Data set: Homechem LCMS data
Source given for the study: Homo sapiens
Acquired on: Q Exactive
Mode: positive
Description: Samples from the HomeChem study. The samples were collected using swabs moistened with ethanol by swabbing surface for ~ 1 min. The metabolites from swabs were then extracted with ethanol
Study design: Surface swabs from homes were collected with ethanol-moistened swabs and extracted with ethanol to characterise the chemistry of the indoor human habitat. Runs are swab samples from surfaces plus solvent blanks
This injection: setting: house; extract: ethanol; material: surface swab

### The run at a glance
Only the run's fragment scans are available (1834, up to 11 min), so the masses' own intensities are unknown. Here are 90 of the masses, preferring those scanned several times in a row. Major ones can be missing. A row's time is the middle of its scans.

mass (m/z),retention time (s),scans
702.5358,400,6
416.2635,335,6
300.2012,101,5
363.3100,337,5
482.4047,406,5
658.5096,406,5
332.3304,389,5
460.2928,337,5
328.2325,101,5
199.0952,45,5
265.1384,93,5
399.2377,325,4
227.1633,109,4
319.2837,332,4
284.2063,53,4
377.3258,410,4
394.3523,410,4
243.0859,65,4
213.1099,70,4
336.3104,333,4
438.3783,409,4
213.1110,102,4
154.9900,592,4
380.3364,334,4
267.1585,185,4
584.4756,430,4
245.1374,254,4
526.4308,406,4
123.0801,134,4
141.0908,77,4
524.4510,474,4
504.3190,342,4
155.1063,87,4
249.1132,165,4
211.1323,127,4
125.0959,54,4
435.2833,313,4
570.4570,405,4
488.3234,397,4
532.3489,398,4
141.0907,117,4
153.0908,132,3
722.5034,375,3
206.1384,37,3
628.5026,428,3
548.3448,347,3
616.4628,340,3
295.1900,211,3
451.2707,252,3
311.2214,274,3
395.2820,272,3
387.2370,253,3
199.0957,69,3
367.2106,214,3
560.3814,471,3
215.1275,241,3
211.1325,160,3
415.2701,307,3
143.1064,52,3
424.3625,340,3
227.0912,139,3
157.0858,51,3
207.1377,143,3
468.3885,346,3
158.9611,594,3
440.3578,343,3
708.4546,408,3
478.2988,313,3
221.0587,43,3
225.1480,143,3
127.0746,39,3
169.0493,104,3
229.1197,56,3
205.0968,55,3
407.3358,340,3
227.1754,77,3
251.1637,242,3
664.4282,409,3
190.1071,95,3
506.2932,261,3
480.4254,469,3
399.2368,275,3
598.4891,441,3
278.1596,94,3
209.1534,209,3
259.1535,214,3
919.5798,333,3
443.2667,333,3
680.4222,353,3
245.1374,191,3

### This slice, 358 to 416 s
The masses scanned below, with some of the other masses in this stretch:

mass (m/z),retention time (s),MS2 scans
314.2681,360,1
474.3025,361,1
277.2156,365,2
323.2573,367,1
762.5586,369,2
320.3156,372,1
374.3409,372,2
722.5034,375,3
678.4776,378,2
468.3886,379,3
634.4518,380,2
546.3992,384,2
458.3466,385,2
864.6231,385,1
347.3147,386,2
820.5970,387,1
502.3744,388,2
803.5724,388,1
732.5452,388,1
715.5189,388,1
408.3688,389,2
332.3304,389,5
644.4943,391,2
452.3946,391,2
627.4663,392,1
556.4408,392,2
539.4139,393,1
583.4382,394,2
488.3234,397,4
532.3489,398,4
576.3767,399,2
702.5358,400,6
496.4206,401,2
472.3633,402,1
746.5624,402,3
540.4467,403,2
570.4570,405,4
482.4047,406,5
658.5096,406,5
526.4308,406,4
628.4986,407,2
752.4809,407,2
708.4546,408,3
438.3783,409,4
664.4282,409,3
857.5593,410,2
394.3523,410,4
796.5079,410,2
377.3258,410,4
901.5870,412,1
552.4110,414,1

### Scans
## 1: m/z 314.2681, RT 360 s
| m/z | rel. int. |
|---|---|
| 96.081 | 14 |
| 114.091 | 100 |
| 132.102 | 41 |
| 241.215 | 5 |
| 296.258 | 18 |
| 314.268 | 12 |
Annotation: Level 3: related to the [M+H]+ ion of Lauric isopropanolamide, CCCCCCCCCCCC(=O)NCC(C)O, with +C3H4O (+56.0262 Da). (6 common, 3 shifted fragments) Formula C18H35NO3, [M+H]+. Treat the relationship as a lead only.
Peak formulas, by exact mass: 314.268 C18H36NO3+ precursor | 296.258 C18H34NO2+ | 241.215 C15H29O2+ | 132.102 C6H14NO2+ | 114.091 C6H12NO+

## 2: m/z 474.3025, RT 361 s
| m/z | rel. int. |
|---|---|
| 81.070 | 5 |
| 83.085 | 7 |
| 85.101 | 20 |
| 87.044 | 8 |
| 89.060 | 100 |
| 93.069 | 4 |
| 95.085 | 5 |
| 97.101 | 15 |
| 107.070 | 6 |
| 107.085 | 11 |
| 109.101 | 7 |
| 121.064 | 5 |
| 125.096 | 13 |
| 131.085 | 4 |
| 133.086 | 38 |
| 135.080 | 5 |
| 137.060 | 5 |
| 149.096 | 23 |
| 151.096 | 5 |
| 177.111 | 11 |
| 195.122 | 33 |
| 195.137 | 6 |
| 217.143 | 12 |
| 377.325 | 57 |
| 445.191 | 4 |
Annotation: Ion formula C22H45NNaO8+; adduct and structure open. Another ion of the same compound would help confirm this.
Peak formulas, by exact mass: 377.325 C21H45O5+ | 217.143 C11H21O4+ | 195.137 C12H19O2+ | 195.122 C8H19O5+ | 177.111 C8H17O4+ | 151.096 C6H15O4+ | 149.096 C10H13O+ | 137.060 C8H9O2+ | 135.080 C9H11O+ | 133.086 C6H13O3+ | 131.085 C10H11+ | 125.096 C8H13O+ | 121.064 C8H9O+ | 109.101 C8H13+ | 107.085 C8H11+ | 107.070 C4H11O3+ | 97.101 C7H13+ | 95.085 C7H11+ | 93.069 C7H9+ | 89.060 C4H9O2+ | 87.044 C4H7O2+ | 85.101 C6H13+ | 83.085 C6H11+ | 81.070 C6H9+

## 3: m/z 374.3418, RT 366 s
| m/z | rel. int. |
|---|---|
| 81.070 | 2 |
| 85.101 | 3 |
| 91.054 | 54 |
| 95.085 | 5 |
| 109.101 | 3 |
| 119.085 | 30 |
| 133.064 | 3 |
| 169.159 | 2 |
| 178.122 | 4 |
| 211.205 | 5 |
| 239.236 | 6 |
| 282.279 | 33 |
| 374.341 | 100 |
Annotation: Ion C25H44NO+, likely [M+H]+ of C25H43NO; structure open.
Peak formulas, by exact mass: 374.341 C25H44NO+ precursor | 282.279 C18H36NO+ | 239.236 C16H31O+ | 211.205 C14H27O+ | 178.122 C11H16NO+ | 169.159 C11H21O+ | 133.064 C9H9O+ | 119.085 C9H11+ | 109.101 C8H13+ | 95.085 C7H11+ | 91.054 C7H7+ | 85.101 C6H13+ | 81.070 C6H9+
Structure candidates for C25H43NO [M+H]+, most likely first: CCCCCCCCCCCCCCCC(=O)NC(C)Cc1ccccc1 (in silico), p=18% | CCCCCCCCCCCCCCCC(=O)NCC(C)c1ccccc1 (in silico), p=3% | not listed, p=79%

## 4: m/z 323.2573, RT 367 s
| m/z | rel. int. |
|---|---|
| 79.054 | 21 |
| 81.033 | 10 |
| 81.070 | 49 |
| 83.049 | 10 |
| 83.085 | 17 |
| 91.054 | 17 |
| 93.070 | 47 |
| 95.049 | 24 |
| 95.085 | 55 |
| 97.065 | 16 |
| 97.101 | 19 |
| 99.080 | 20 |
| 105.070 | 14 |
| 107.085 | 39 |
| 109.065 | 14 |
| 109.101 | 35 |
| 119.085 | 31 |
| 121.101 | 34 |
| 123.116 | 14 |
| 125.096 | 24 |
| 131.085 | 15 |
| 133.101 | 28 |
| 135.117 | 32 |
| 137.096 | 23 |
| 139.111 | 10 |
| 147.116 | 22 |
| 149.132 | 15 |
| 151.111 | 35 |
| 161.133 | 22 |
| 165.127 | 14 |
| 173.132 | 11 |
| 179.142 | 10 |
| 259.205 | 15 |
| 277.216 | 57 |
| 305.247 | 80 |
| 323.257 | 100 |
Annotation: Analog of FA 18:3;O; mass difference +28.0313, +C2H4. 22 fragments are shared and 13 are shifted. Formula C20H34O3, [M+H]+. Reads as C2H4 more (chain two carbons longer, or two methyls). The link is tentative.
Peak formulas, by exact mass: 323.257 C20H35O3+ precursor | 305.247 C20H33O2+ | 277.216 C18H29O2+ | 259.205 C18H27O+ | 179.142 C12H19O+ | 165.127 C11H17O+ | 161.133 C12H17+ | 151.111 C10H15O+ | 149.132 C11H17+ | 147.116 C11H15+ | 139.111 C9H15O+ | 137.096 C9H13O+ | 135.117 C10H15+ | 133.101 C10H13+ | 131.085 C10H11+ | 125.096 C8H13O+ | 123.116 C9H15+ | 121.101 C9H13+ | 119.085 C9H11+ | 109.101 C8H13+ | 109.065 C7H9O+ | 107.085 C8H11+ | 105.070 C8H9+ | 99.080 C6H11O+ | 97.101 C7H13+ | 97.065 C6H9O+ | 95.085 C7H11+ | 95.049 C6H7O+ | 93.070 C7H9+ | 91.054 C7H7+ | 83.085 C6H11+ | 83.049 C5H7O+ | 81.070 C6H9+ | 81.033 C5H5O+ | 79.054 C6H7+

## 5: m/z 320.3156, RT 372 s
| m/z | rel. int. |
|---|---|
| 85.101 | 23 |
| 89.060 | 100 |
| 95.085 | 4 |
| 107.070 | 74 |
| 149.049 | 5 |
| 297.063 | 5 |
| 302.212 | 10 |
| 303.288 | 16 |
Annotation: Ion C18H42NO3+, likely [M+NH4]+ of C18H38O3; structure open.
Peak formulas, by exact mass: 303.288 C18H39O3+ | 107.070 C4H11O3+ | 95.085 C7H11+ | 85.101 C6H13+
Structure candidates for C18H38O3 [M+NH4]+, most likely first: 2-(2-tetradecoxyethoxy)ethanol, CCCCCCCCCCCCCCOCCOCCO, p=25% | CC(C)CCCCCCCCCCCOCCOCCO (in silico), p=4% | not listed, p=71%

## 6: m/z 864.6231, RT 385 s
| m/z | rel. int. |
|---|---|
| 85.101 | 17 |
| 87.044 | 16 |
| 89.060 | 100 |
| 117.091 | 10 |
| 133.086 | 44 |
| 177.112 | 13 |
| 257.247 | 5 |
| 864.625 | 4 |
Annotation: Ion C42H90NO16+, likely [M+NH4]+ of C42H86O16; structure open. Class: Organooxygen compounds.
Peak formulas, by exact mass: 864.625 C42H90NO16+ precursor | 257.247 C16H33O2+ | 177.112 C8H17O4+ | 133.086 C6H13O3+ | 117.091 C6H13O2+ | 89.060 C4H9O2+ | 87.044 C4H7O2+ | 85.101 C6H13+

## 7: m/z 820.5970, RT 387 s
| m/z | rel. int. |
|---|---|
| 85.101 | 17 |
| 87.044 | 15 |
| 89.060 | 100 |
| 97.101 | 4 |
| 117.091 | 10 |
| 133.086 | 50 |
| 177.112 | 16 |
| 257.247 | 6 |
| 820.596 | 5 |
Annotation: [M+NH4]+ of C40H82O15; a weak lead is CCCCCCCCCCCCOCCOCCOCCOCCOCCOCCOCCOCCOCCOCCOCCOCCOCCOCCO or something close to it. Class: Organooxygen compounds.
Peak formulas, by exact mass: 820.596 C40H86NO15+ precursor | 257.247 C16H33O2+ | 177.112 C8H17O4+ | 133.086 C6H13O3+ | 117.091 C6H13O2+ | 97.101 C7H13+ | 89.060 C4H9O2+ | 87.044 C4H7O2+ | 85.101 C6H13+

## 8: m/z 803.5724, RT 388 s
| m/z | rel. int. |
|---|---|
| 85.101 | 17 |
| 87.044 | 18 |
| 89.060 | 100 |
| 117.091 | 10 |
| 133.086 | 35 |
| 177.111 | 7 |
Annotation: Elutes with scan 7, and the two masses fit one molecule, C40H82O15, as [M+NH4]+ there and [M+H]+ here. So this ion is probably C40H83O15+.
Peak formulas, by exact mass: 177.111 C8H17O4+ | 133.086 C6H13O3+ | 117.091 C6H13O2+ | 89.060 C4H9O2+ | 87.044 C4H7O2+ | 85.101 C6H13+

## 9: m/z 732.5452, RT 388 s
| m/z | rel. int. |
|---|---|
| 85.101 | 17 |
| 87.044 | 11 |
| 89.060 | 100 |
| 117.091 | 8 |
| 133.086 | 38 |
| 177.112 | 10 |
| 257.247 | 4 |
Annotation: [M+NH4]+ of C36H74O13; a weak lead is CCCCCCCCCCCCOCCOCCOCCOCCOCCOCCOCCOCCOCCOCCOCCOCCO or something close to it. Class: Organooxygen compounds.
Peak formulas, by exact mass: 257.247 C16H33O2+ | 177.112 C8H17O4+ | 133.086 C6H13O3+ | 117.091 C6H13O2+ | 89.060 C4H9O2+ | 87.044 C4H7O2+ | 85.101 C6H13+

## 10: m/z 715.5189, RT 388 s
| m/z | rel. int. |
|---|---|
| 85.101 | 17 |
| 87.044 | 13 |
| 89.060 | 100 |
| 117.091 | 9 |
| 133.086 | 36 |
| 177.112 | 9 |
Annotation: Comes out with scan 9, and together they fit one molecule, C36H74O13, as [M+NH4]+ there and [M+H]+ here. The ion is then C36H75O13+.
Peak formulas, by exact mass: 177.112 C8H17O4+ | 133.086 C6H13O3+ | 117.091 C6H13O2+ | 89.060 C4H9O2+ | 87.044 C4H7O2+ | 85.101 C6H13+

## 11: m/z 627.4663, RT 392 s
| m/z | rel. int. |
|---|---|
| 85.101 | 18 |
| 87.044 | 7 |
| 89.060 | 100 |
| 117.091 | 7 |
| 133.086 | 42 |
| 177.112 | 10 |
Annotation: Ion formula C32H67O11+; adduct and structure open.
Peak formulas, by exact mass: 177.112 C8H17O4+ | 133.086 C6H13O3+ | 117.091 C6H13O2+ | 89.060 C4H9O2+ | 87.044 C4H7O2+ | 85.101 C6H13+

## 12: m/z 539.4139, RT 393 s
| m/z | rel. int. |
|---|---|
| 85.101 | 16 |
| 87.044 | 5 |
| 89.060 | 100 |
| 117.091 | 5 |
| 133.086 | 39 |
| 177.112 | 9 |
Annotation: Ion formula C28H59O9+; adduct and structure open. Class: Organooxygen compounds.
Peak formulas, by exact mass: 177.112 C8H17O4+ | 133.086 C6H13O3+ | 117.091 C6H13O2+ | 89.060 C4H9O2+ | 87.044 C4H7O2+ | 85.101 C6H13+

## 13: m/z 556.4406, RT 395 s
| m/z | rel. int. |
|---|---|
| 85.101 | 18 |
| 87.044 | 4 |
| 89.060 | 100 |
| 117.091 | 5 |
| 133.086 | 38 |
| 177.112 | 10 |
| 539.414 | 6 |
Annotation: [M+NH4]+ of C28H58O9; a weak lead is Octaethylene glycol monododecyl ether, CCCCCCCCCCCCOCCOCCOCCOCCOCCOCCOCCOCCO or something close to it. Class: Organooxygen compounds.
Peak formulas, by exact mass: 539.414 C28H59O9+ | 177.112 C8H17O4+ | 133.086 C6H13O3+ | 117.091 C6H13O2+ | 89.060 C4H9O2+ | 87.044 C4H7O2+ | 85.101 C6H13+

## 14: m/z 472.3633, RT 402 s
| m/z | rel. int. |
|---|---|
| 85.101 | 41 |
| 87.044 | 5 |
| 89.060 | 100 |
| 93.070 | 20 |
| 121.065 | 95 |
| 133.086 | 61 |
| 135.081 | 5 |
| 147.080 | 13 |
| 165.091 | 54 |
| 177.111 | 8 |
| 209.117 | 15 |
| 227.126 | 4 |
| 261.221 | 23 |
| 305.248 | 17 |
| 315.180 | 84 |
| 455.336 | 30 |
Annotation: Ion C26H50NO6+, likely [M+NH4]+ of C26H46O6; structure open. Class: Benzene and substituted derivatives.
Peak formulas, by exact mass: 455.336 C26H47O6+ | 315.180 C16H27O6+ | 209.117 C12H17O3+ | 165.091 C10H13O2+ | 147.080 C10H11O+ | 135.081 C9H11O+ | 121.065 C8H9O+ | 93.070 C7H9+ | 87.044 C4H7O2+ | 85.101 C6H13+
Structure candidates for C26H46O6 [M+NH4]+, most likely first: CCCCCCCC(C)(C)c1ccc(OCCOCCOCCOCCOCCO)cc1 (in silico), p=7% | CCCCCCCCCCc1ccc(OCCOCCOCCOCCOCCO)cc1 (in silico), p=6% | not listed, p=87%

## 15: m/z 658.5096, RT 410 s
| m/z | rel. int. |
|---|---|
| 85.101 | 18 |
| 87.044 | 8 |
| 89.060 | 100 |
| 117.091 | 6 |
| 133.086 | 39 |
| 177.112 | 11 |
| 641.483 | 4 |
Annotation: [M+NH4]+ of C33H68O11; a weak lead is C13-Alcohol-10-ethoxylate, CCCCCCCCCCCCCOCCOCCOCCOCCOCCOCCOCCOCCOCCOCCO or something close to it. Class: Organooxygen compounds.
Peak formulas, by exact mass: 641.483 C33H69O11+ | 177.112 C8H17O4+ | 133.086 C6H13O3+ | 117.091 C6H13O2+ | 89.060 C4H9O2+ | 87.044 C4H7O2+ | 85.101 C6H13+
Structure candidates for C33H68O11 [M+NH4]+, most likely first: C13-Alcohol-10-ethoxylate, CCCCCCCCCCCCCOCCOCCOCCOCCOCCOCCOCCOCCOCCOCCO, p=41% | CC(C)CCCCCCCCCCOCCOCCOCCOCCOCCOCCOCCOCCOCCOCCO, p=5% | not listed, p=54%

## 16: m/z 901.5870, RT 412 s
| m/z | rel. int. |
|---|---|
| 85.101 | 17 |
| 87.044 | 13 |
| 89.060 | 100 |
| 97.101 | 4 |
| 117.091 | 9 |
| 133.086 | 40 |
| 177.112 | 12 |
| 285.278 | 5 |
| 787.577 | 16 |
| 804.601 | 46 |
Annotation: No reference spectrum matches. No formula scored well. By mass alone: 133.086 C6H13O3+, 117.091 C6H13O2+, 89.060 C4H9O2+, 87.044 C4H7O2+, 85.101 C6H13+. Often a marker: 133.086 (polyethylene glycol unit), 89.060 (polyethylene glycol unit); isomers are possible.

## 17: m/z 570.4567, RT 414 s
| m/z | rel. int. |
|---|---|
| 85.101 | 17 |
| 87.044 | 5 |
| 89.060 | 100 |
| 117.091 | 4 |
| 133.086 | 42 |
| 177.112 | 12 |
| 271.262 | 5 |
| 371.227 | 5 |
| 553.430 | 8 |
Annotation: Ion C29H64NO9+, likely [M+NH4]+ of C29H60O9; structure open. Class: Organooxygen compounds.
Peak formulas, by exact mass: 553.430 C29H61O9+ | 371.227 C16H35O9+ | 271.262 C17H35O2+ | 177.112 C8H17O4+ | 133.086 C6H13O3+ | 117.091 C6H13O2+ | 89.060 C4H9O2+ | 87.044 C4H7O2+ | 85.101 C6H13+
Structure candidates for C29H60O9 [M+NH4]+, most likely first: CCCCCCCCCCCCCOCCOCCOCCOCCOCCOCCOCCOCCO, p=24% | CCCCCCCCCCCCOCCOCCOCCOCCOCCOCCOCCOCCOC, p=4% | CC(C)CCCCCCCCCCOCCOCCOCCOCCOCCOCCOCCOCCO, p=3% | not listed, p=69%

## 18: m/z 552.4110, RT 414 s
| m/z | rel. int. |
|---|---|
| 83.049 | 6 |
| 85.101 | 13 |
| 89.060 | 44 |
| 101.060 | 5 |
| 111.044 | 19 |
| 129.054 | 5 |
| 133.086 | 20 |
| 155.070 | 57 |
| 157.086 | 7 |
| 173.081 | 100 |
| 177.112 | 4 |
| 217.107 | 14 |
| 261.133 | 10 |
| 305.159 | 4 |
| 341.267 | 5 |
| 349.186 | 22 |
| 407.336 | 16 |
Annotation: Ion C28H58NO9+, likely [M+NH4]+ of C28H54O9; structure open. Class: Fatty Acyls.
Peak formulas, by exact mass: 407.336 C22H47O6+ | 261.133 C12H21O6+ | 217.107 C10H17O5+ | 177.112 C8H17O4+ | 173.081 C8H13O4+ | 157.086 C8H13O3+ | 155.070 C8H11O3+ | 133.086 C6H13O3+ | 129.054 C6H9O3+ | 111.044 C6H7O2+ | 101.060 C5H9O2+ | 89.060 C4H9O2+ | 85.101 C6H13+ | 83.049 C5H7O+
Structure candidates for C28H54O9 [M+NH4]+, most likely first: CCCCCCCCCCCCOCCOCCOCCOCCOCCOC(=O)CCCCC(=O)O, p=49% | not listed, p=51%

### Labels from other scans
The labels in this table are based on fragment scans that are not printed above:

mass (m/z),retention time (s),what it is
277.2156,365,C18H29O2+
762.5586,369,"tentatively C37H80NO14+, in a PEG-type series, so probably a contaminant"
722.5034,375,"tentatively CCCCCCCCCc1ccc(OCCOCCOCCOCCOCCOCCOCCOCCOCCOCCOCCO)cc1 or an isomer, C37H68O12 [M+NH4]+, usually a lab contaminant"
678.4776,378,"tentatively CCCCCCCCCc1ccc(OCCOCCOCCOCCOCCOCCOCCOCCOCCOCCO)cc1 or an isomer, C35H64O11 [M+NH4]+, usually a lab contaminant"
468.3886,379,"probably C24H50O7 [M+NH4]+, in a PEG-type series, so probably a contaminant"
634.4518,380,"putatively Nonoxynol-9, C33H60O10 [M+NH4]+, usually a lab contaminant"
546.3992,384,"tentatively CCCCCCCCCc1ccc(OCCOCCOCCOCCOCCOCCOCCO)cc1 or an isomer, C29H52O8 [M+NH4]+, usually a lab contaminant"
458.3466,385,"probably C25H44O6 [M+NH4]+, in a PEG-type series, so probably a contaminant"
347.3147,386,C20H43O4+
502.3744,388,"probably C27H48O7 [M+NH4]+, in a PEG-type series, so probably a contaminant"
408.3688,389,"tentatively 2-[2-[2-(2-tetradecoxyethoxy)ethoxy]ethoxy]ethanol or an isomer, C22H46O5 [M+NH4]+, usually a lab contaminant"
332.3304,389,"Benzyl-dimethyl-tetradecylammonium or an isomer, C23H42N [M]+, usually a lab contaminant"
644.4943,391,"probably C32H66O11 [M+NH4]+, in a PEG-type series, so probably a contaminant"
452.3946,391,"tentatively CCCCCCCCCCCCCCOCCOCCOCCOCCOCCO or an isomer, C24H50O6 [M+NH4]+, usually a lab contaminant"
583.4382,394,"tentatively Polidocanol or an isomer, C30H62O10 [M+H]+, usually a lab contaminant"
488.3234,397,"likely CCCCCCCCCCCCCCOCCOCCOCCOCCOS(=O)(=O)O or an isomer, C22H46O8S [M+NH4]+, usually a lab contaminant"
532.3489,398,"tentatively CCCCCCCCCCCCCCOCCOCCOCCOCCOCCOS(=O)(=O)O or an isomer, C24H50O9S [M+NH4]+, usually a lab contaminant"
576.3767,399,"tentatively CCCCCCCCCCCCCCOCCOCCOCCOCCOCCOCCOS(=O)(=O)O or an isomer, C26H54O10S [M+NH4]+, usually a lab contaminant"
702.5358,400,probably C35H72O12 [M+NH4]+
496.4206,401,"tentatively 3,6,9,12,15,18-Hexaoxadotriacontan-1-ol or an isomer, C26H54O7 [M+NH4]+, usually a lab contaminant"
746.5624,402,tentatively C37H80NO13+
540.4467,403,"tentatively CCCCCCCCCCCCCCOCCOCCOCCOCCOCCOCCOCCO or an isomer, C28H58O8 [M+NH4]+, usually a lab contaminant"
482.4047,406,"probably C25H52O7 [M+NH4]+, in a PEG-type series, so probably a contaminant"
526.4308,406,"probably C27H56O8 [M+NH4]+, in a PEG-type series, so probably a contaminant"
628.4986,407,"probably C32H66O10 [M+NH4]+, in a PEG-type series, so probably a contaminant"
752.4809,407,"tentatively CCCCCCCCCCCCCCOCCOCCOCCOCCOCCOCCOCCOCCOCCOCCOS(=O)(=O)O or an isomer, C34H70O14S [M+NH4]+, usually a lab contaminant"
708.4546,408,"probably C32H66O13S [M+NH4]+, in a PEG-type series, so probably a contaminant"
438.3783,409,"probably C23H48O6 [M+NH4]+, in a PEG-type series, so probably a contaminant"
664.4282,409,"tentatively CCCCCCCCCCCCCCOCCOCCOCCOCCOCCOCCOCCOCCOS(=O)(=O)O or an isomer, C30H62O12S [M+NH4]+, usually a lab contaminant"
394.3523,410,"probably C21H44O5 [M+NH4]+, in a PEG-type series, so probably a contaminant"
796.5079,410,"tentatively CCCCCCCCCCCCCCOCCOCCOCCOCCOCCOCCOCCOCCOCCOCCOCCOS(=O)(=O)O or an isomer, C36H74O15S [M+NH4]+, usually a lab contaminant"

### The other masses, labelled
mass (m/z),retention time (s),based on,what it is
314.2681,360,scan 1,probably C18H35NO3 [M+H]+
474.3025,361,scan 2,probably C22H45NNaO8+
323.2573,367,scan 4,probably C20H34O3 [M+H]+
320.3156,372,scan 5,"probably C18H38O3 [M+NH4]+, in a PEG-type series, so probably a contaminant"
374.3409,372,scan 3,probably C25H43NO [M+H]+
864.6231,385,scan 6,"probably C42H86O16 [M+NH4]+, in a PEG-type series, so probably a contaminant"
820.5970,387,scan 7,"tentatively CCCCCCCCCCCCOCCOCCOCCOCCOCCOCCOCCOCCOCCOCCOCCOCCOCCOCCO or an isomer, C40H82O15 [M+NH4]+, usually a lab contaminant"
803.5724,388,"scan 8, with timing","probably [M+H]+ of the molecule that gives 820.5970 (C40H82O15), usually a lab contaminant"
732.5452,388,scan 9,"tentatively CCCCCCCCCCCCOCCOCCOCCOCCOCCOCCOCCOCCOCCOCCOCCOCCO or an isomer, C36H74O13 [M+NH4]+, usually a lab contaminant"
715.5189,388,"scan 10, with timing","probably [M+H]+ of the molecule that gives 732.5452 (C36H74O13), usually a lab contaminant"
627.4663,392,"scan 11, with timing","probably [M+H]+ of the molecule that gives 644.4943 (C32H66O11), in a PEG-type series, so probably a contaminant"
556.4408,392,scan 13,"tentatively Octaethylene glycol monododecyl ether or an isomer, C28H58O9 [M+NH4]+, usually a lab contaminant"
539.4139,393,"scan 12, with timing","probably [M+H]+ of the molecule that gives 556.4408 (tentatively Octaethylene glycol monododecyl ether or an isomer), usually a lab contaminant"
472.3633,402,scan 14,probably C26H46O6 [M+NH4]+
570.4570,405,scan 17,"probably C29H60O9 [M+NH4]+, in a PEG-type series, so probably a contaminant"
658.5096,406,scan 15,"tentatively C13-Alcohol-10-ethoxylate or an isomer, C33H68O11 [M+NH4]+, usually a lab contaminant"
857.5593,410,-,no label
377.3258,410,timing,"probably [M+H]+ of the molecule that gives 394.3523 (C21H44O5), in a PEG-type series, so probably a contaminant"
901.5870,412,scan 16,no label
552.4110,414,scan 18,probably C28H54O9 [M+NH4]+

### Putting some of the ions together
- At 387 s, 2 masses probably come from one molecule, tentatively CCCCCCCCCCCCOCCOCCOCCOCCOCCOCCOCCOCCOCCOCCOCCOCCOCCOCCO or an isomer (C40H82O15), usually a lab contaminant: 820.5970 [M+NH4]+ and 803.5724 [M+H]+.
- At 388 s, 2 masses probably come from one molecule, tentatively CCCCCCCCCCCCOCCOCCOCCOCCOCCOCCOCCOCCOCCOCCOCCOCCO or an isomer (C36H74O13), usually a lab contaminant: 732.5452 [M+NH4]+ and 715.5189 [M+H]+.
- At 391 s, 2 masses probably come from one molecule, C32H66O11, in a PEG-type series, so probably a contaminant: 644.4943 [M+NH4]+ and 627.4663 [M+H]+.
- At 392 s, 2 masses probably come from one molecule, tentatively Octaethylene glycol monododecyl ether or an isomer (C28H58O9), usually a lab contaminant: 556.4408 [M+NH4]+ and 539.4139 [M+H]+.
- At 410 s, 2 masses probably come from one molecule, C21H44O5, in a PEG-type series, so probably a contaminant: 394.3523 [M+NH4]+ and 377.3258 [M+H]+.